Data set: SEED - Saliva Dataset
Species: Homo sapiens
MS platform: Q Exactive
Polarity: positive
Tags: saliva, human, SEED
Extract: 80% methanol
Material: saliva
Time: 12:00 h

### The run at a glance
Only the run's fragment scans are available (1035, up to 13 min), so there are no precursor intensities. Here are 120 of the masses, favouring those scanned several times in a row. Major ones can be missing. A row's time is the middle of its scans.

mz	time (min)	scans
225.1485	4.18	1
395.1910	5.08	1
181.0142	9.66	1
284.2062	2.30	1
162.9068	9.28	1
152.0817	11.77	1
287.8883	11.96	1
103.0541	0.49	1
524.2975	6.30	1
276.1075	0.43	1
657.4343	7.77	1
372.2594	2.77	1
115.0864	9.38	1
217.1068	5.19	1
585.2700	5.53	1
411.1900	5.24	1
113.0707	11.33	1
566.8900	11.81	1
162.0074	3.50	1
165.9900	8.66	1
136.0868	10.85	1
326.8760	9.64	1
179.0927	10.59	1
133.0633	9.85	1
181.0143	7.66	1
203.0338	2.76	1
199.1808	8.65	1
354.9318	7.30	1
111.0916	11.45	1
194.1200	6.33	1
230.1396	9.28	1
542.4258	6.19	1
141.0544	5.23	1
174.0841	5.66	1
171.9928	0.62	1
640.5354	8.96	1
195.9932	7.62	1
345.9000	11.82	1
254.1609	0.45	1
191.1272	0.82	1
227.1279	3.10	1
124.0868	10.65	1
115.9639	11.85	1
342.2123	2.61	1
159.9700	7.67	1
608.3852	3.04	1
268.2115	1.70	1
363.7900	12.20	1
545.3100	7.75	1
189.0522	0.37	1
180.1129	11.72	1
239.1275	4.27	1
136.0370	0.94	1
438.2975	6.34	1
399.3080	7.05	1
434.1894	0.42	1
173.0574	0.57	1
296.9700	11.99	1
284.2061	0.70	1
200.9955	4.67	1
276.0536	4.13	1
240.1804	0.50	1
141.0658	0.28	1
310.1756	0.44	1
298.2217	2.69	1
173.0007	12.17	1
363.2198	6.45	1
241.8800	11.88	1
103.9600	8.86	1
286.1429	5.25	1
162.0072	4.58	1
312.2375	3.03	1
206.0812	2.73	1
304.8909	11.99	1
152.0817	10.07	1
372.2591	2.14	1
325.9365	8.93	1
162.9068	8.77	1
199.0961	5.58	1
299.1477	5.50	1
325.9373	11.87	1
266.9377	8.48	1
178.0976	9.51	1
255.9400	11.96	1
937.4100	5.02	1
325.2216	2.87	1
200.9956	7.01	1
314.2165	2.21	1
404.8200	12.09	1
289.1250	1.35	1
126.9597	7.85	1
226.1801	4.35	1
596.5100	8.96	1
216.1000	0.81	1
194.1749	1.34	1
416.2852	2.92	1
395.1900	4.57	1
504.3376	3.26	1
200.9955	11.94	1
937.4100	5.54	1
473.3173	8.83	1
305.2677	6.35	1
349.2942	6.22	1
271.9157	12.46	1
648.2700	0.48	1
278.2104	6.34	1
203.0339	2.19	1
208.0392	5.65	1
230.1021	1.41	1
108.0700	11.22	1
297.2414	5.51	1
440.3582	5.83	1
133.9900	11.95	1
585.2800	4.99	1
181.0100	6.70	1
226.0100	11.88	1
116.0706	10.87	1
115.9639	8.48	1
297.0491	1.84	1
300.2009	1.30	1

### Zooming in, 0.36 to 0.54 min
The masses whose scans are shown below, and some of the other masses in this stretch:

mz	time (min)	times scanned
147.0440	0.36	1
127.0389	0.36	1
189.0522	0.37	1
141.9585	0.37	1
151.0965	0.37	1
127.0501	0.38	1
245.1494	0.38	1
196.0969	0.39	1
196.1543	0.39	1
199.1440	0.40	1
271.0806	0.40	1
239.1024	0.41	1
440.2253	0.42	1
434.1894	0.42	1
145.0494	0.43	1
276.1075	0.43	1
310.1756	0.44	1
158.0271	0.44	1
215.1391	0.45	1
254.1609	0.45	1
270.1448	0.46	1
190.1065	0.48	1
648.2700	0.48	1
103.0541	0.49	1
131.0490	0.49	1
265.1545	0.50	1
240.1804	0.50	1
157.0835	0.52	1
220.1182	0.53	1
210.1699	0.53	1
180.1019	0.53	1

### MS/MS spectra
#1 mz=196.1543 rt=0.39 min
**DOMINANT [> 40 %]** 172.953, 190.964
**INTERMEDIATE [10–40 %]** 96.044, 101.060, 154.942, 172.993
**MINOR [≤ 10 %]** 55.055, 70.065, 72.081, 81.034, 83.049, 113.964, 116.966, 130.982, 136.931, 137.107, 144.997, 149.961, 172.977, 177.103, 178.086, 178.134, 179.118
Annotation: Best ion formula, uncertain: C8H22NO4+. Another ion of the same compound would help confirm this. Some main peaks are unassigned, so the spectrum may be mixed.

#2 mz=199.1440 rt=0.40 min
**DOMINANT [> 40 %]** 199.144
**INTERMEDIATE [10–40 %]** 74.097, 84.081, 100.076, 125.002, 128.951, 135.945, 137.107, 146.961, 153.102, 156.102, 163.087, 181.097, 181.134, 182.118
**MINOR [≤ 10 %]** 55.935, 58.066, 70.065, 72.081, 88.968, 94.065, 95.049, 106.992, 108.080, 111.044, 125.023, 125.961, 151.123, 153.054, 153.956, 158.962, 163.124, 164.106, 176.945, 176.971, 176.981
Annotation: Best ion formula, uncertain: C10H19N2O2+.
Peak assignments: 199.144 precursor | 182.118 C10H16NO2+ | 181.134 C10H17N2O+ | 164.106 C10H14NO+ | 163.124 C10H15N2+ | 156.102 C8H14NO2+ | 153.102 C8H13N2O+ | 151.123 C9H15N2+ | 137.107 C8H13N2+ | 111.044 C6H7O2+ | 108.080 C7H10N+ | 100.076 C5H10NO+ | 95.049 C6H7O+ | 94.065 C6H8N+ | 84.081 C5H10N+ | 74.097 C4H12N+ | 72.081 C4H10N+ | 70.065 C4H8N+ | 58.066 C3H8N+

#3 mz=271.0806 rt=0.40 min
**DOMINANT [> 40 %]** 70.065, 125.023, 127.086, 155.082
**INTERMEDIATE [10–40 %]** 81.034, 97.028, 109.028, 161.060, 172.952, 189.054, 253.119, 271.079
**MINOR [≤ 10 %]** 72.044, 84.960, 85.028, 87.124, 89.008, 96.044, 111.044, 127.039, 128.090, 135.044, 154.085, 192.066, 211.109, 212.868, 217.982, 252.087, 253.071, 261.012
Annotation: Neutral losses: C6H10O4 to 125.023, C6H10O5 to 109.028. Small ions: 155.082 C7H11N2O2+, 127.039 C6H7O3+, 125.023 C6H5O3+, 111.044 C6H7O2+, 109.028 C6H5O2+, 97.028 C5H5O2+, 85.028 C4H5O2+, 81.034 C5H5O+, 72.044 C3H6NO+, 70.065 C4H8N+.

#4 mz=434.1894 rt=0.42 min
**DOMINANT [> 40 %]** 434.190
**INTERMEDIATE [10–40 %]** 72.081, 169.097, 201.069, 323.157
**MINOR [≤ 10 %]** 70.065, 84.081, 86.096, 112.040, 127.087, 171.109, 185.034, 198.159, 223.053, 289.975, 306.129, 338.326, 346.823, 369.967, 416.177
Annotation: Best ion formula, uncertain: C17H32N5O4S2+.
Peak assignments: 434.190 precursor | 416.177 C17H30N5O3S2+ | 323.157 C12H27N4O2S2+ | 306.129 C12H24N3O2S2+ | 223.053 C10H11N2O2S+ | 169.097 C8H13N2O2+ | 127.087 C6H11N2O+ | 112.040 C5H6NO2+ | 86.096 C5H12N+ | 84.081 C5H10N+ | 72.081 C4H10N+ | 70.065 C4H8N+

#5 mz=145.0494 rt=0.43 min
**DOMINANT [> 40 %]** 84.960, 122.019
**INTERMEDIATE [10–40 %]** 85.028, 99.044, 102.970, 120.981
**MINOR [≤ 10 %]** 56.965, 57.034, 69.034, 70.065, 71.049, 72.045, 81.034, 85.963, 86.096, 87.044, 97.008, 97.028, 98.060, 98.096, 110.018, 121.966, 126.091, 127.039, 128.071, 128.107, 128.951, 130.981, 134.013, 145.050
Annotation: Best ion formula, uncertain: C6H9O4+. Possibly formed in the source. Some main peaks are unassigned, so the spectrum may be mixed.

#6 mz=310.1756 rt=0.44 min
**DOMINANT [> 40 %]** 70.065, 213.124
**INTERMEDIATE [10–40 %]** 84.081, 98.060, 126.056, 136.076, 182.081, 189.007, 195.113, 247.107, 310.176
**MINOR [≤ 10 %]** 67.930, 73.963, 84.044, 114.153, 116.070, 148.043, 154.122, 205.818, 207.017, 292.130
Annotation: [M+H]+ of C15H23N3O4; a weak lead is Pro-Pro-Pro, O=C(O)C1CCCN1C(=O)C1CCCN1C(=O)C1CCCN1 or something close to it. Likely class: Polypeptides.
Peak assignments: 310.176 precursor | 247.107 C13H15N2O3+ | 213.124 C10H17N2O3+ | 195.113 C10H15N2O2+ | 182.081 C9H12NO3+ | 154.122 C9H16NO+ | 136.076 C8H10NO+ | 126.056 C6H8NO2+ | 116.070 C5H10NO2+ | 98.060 C5H8NO+ | 84.081 C5H10N+ | 84.044 C4H6NO+ | 70.065 C4H8N+

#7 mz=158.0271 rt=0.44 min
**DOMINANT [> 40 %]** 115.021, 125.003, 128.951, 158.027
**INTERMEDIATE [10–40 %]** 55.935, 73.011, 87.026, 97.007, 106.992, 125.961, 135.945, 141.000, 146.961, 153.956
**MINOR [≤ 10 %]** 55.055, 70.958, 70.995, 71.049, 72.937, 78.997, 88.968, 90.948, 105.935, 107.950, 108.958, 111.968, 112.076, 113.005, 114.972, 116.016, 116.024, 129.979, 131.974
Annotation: The ion is C6H8NO2S+. Some main peaks are unassigned, so the spectrum may be mixed.

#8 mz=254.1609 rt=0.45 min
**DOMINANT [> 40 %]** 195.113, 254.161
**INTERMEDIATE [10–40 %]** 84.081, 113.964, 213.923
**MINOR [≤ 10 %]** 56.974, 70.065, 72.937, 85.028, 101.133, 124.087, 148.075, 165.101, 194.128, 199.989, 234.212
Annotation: Likely formula C11H19N5O2 ([M+H]+, ion C11H20N5O2+).
Peak assignments: 254.161 precursor | 195.113 C10H15N2O2+ | 194.128 C10H16N3O+ | 148.075 C9H10NO+ | 124.087 C6H10N3+ | 101.133 C7H17+ | 85.028 C4H5O2+ | 84.081 C5H10N+ | 70.065 C4H8N+
Chance of each structure for C11H19N5O2 [M+H]+: 0.44 Verpacamide A, NC(N)=NCCCC1NC(=O)C2CCCN2C1=O | 0.56 not listed

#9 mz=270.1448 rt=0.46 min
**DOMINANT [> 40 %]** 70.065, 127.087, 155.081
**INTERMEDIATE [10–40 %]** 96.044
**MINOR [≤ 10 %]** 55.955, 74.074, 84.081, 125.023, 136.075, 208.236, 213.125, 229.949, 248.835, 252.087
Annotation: Likely Gly-Pro-Pro, NCC(=O)N1CCCC1C(=O)N1CCCC1C(=O)O or a close isomer (C12H19N3O4, [M+H]+).
Peak assignments: 155.081 C7H11N2O2+ | 136.075 C8H10NO+ | 127.087 C6H11N2O+ | 96.044 C5H6NO+ | 70.065 C4H8N+

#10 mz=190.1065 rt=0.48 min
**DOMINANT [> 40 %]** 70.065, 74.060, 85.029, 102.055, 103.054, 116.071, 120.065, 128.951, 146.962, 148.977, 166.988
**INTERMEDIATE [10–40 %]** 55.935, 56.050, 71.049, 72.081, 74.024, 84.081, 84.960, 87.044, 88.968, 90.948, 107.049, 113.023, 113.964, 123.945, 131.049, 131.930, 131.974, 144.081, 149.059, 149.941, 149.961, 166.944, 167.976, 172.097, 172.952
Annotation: The ion is C8H16NO4+. Likely class: Carboxylic acids and derivatives. This scan alone may not settle the call.
Peak assignments: 172.097 C8H14NO3+ | 120.065 C4H10NO3+ | 116.071 C5H10NO2+ | 113.023 C5H5O3+ | 107.049 C7H7O+ | 102.055 C4H8NO2+ | 87.044 C4H7O2+ | 85.029 C4H5O2+ | 84.081 C5H10N+ | 74.060 C3H8NO+ | 74.024 C2H4NO2+ | 72.081 C4H10N+ | 71.049 C4H7O+ | 70.065 C4H8N+ | 56.050 C3H6N+

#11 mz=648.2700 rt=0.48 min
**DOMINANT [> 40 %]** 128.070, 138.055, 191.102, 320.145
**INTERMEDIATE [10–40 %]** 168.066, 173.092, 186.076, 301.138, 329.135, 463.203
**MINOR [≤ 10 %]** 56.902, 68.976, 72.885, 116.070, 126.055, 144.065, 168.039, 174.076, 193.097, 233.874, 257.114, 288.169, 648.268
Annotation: Likely formula C26H41N5O14 ([M+H]+, ion C26H42N5O14+).
Peak assignments: 648.268 precursor | 329.135 C14H21N2O7+ | 320.145 C12H22N3O7+ | 301.138 C13H21N2O6+ | 288.169 C16H22N3O2+ | 257.114 C11H17N2O5+ | 193.097 C10H13N2O2+ | 191.102 C7H15N2O4+ | 186.076 C8H12NO4+ | 174.076 C7H12NO4+ | 173.092 C7H13N2O3+ | 168.066 C8H10NO3+ | 144.065 C6H10NO3+ | 138.055 C7H8NO2+ | 128.070 C6H10NO2+ | 126.055 C6H8NO2+ | 116.070 C5H10NO2+
Chance of each structure: 0.21 CC(=O)NC1C2OCC(O2)C(O)C1OC(C)C(=O)NC(C)C(=O)NC(CCC(=O)NC(CCCC(N)C(=O)O)C(=O)O)C(=O)O as [M+H]+ | 0.13 CC(=O)NC1C(O)OC(CO)C(O)C1OC(C)C(=O)NC(C)C(=O)NC(CCC(=O)NC(CCCC(N)C(=O)O)C(=O)O)C(=O)O as [M+H-H2O]+ | 0.66 not listed

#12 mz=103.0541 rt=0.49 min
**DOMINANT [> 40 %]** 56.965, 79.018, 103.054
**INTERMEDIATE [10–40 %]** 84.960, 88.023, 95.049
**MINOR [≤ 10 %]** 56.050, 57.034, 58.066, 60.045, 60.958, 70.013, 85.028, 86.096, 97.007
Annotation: The ion is C8H7+. This scan alone may not settle the call. Some main peaks are unassigned, so the spectrum may be mixed.

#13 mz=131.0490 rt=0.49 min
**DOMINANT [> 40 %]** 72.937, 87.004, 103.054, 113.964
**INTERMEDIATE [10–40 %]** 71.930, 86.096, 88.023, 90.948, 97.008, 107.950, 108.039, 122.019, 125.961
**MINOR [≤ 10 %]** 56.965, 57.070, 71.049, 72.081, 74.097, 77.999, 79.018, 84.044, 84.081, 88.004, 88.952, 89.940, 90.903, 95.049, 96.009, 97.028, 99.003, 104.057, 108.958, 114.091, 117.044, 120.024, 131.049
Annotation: Neutral losses: CO to 103.054. Small ions: 103.054 C8H7+, 84.081 C5H10N+.

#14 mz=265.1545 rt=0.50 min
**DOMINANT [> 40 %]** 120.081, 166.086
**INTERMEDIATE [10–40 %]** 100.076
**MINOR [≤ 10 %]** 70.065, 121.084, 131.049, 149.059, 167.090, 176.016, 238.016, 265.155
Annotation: [M+H]+ of C14H20N2O3; a weak lead is 2-(5-aminopentanoylamino)-3-phenylpropanoic acid, NCCCCC(=O)NC(Cc1ccccc1)C(=O)O or something close to it. Likely class: Carboxylic acids and derivatives.
Peak assignments: 265.155 precursor | 166.086 C9H12NO2+ | 120.081 C8H10N+ | 100.076 C5H10NO+ | 70.065 C4H8N+
Chance of each structure for C14H20N2O3 [M+H]+: 0.24 2-(5-aminopentanoylamino)-3-phenylpropanoic acid, NCCCCC(=O)NC(Cc1ccccc1)C(=O)O | 0.11 2-(4-aminopentanoylamino)-3-phenylpropanoic acid, CC(N)CCC(=O)NC(Cc1ccccc1)C(=O)O | 0.04 2-[(4-amino-2-methylbutanoyl)amino]-3-phenylpropanoic acid, CC(CCN)C(=O)NC(Cc1ccccc1)C(=O)O | 0.61 not listed

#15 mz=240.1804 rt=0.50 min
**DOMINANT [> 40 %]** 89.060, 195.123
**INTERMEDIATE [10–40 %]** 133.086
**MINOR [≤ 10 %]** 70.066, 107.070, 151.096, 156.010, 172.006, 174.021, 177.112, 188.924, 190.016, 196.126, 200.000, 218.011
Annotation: Likely 3,6,9,12-Tetraoxatetradecan-1-ol, CCOCCOCCOCCOCCO (C10H22O5, [M+NH4]+). Likely class: Organooxygen compounds.
Peak assignments: 195.123 C8H19O5+ | 177.112 C8H17O4+ | 107.070 C4H11O3+ (*OCCOCCO) | 89.060 C4H9O2+
Chance of each structure for C10H22O5 [M+NH4]+: 0.72 3,6,9,12-Tetraoxatetradecan-1-ol, CCOCCOCCOCCOCCO | 0.28 not listed

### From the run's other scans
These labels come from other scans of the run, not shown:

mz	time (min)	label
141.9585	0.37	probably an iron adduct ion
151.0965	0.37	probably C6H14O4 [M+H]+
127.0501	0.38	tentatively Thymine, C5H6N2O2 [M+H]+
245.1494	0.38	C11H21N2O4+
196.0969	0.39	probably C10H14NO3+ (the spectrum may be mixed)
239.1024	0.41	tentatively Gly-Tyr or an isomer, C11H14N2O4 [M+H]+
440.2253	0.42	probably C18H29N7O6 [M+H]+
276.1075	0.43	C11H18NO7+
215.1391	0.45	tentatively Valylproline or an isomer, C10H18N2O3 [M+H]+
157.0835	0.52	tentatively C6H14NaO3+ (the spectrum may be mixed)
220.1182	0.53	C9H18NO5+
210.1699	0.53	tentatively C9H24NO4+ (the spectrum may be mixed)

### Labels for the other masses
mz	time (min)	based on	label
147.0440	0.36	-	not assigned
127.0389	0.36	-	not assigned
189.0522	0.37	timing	probably [M+K]+ of the molecule that gives 151.0965 (C6H14O4)
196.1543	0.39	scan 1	tentatively C8H22NO4+ (the spectrum may be mixed)
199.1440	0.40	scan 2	tentatively C10H19N2O2+
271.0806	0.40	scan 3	not assigned
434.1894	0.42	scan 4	tentatively C17H32N5O4S2+
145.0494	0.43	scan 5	tentatively C6H9O4+ (the spectrum may be mixed)
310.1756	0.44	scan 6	tentatively Pro-Pro-Pro or an isomer, C15H23N3O4 [M+H]+
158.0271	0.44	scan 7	probably C6H8NO2S+ (the spectrum may be mixed)
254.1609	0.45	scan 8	probably C11H19N5O2 [M+H]+
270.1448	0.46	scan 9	likely Gly-Pro-Pro or an isomer, C12H19N3O4 [M+H]+
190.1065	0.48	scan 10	probably C8H16NO4+
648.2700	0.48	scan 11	probably C26H41N5O14 [M+H]+
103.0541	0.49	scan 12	probably C8H7+ (the spectrum may be mixed)
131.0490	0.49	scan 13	not assigned
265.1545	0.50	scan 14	tentatively 2-(5-aminopentanoylamino)-3-phenylpropanoic acid or an isomer, C14H20N2O3 [M+H]+
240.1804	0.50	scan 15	likely 3,6,9,12-Tetraoxatetradecan-1-ol, C10H22O5 [M+NH4]+, usually a lab contaminant
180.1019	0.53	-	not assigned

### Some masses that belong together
- At 0.37 min, 2 masses probably come from one molecule, C6H14O4: 151.0965 [M+H]+ and 189.0522 [M+K]+.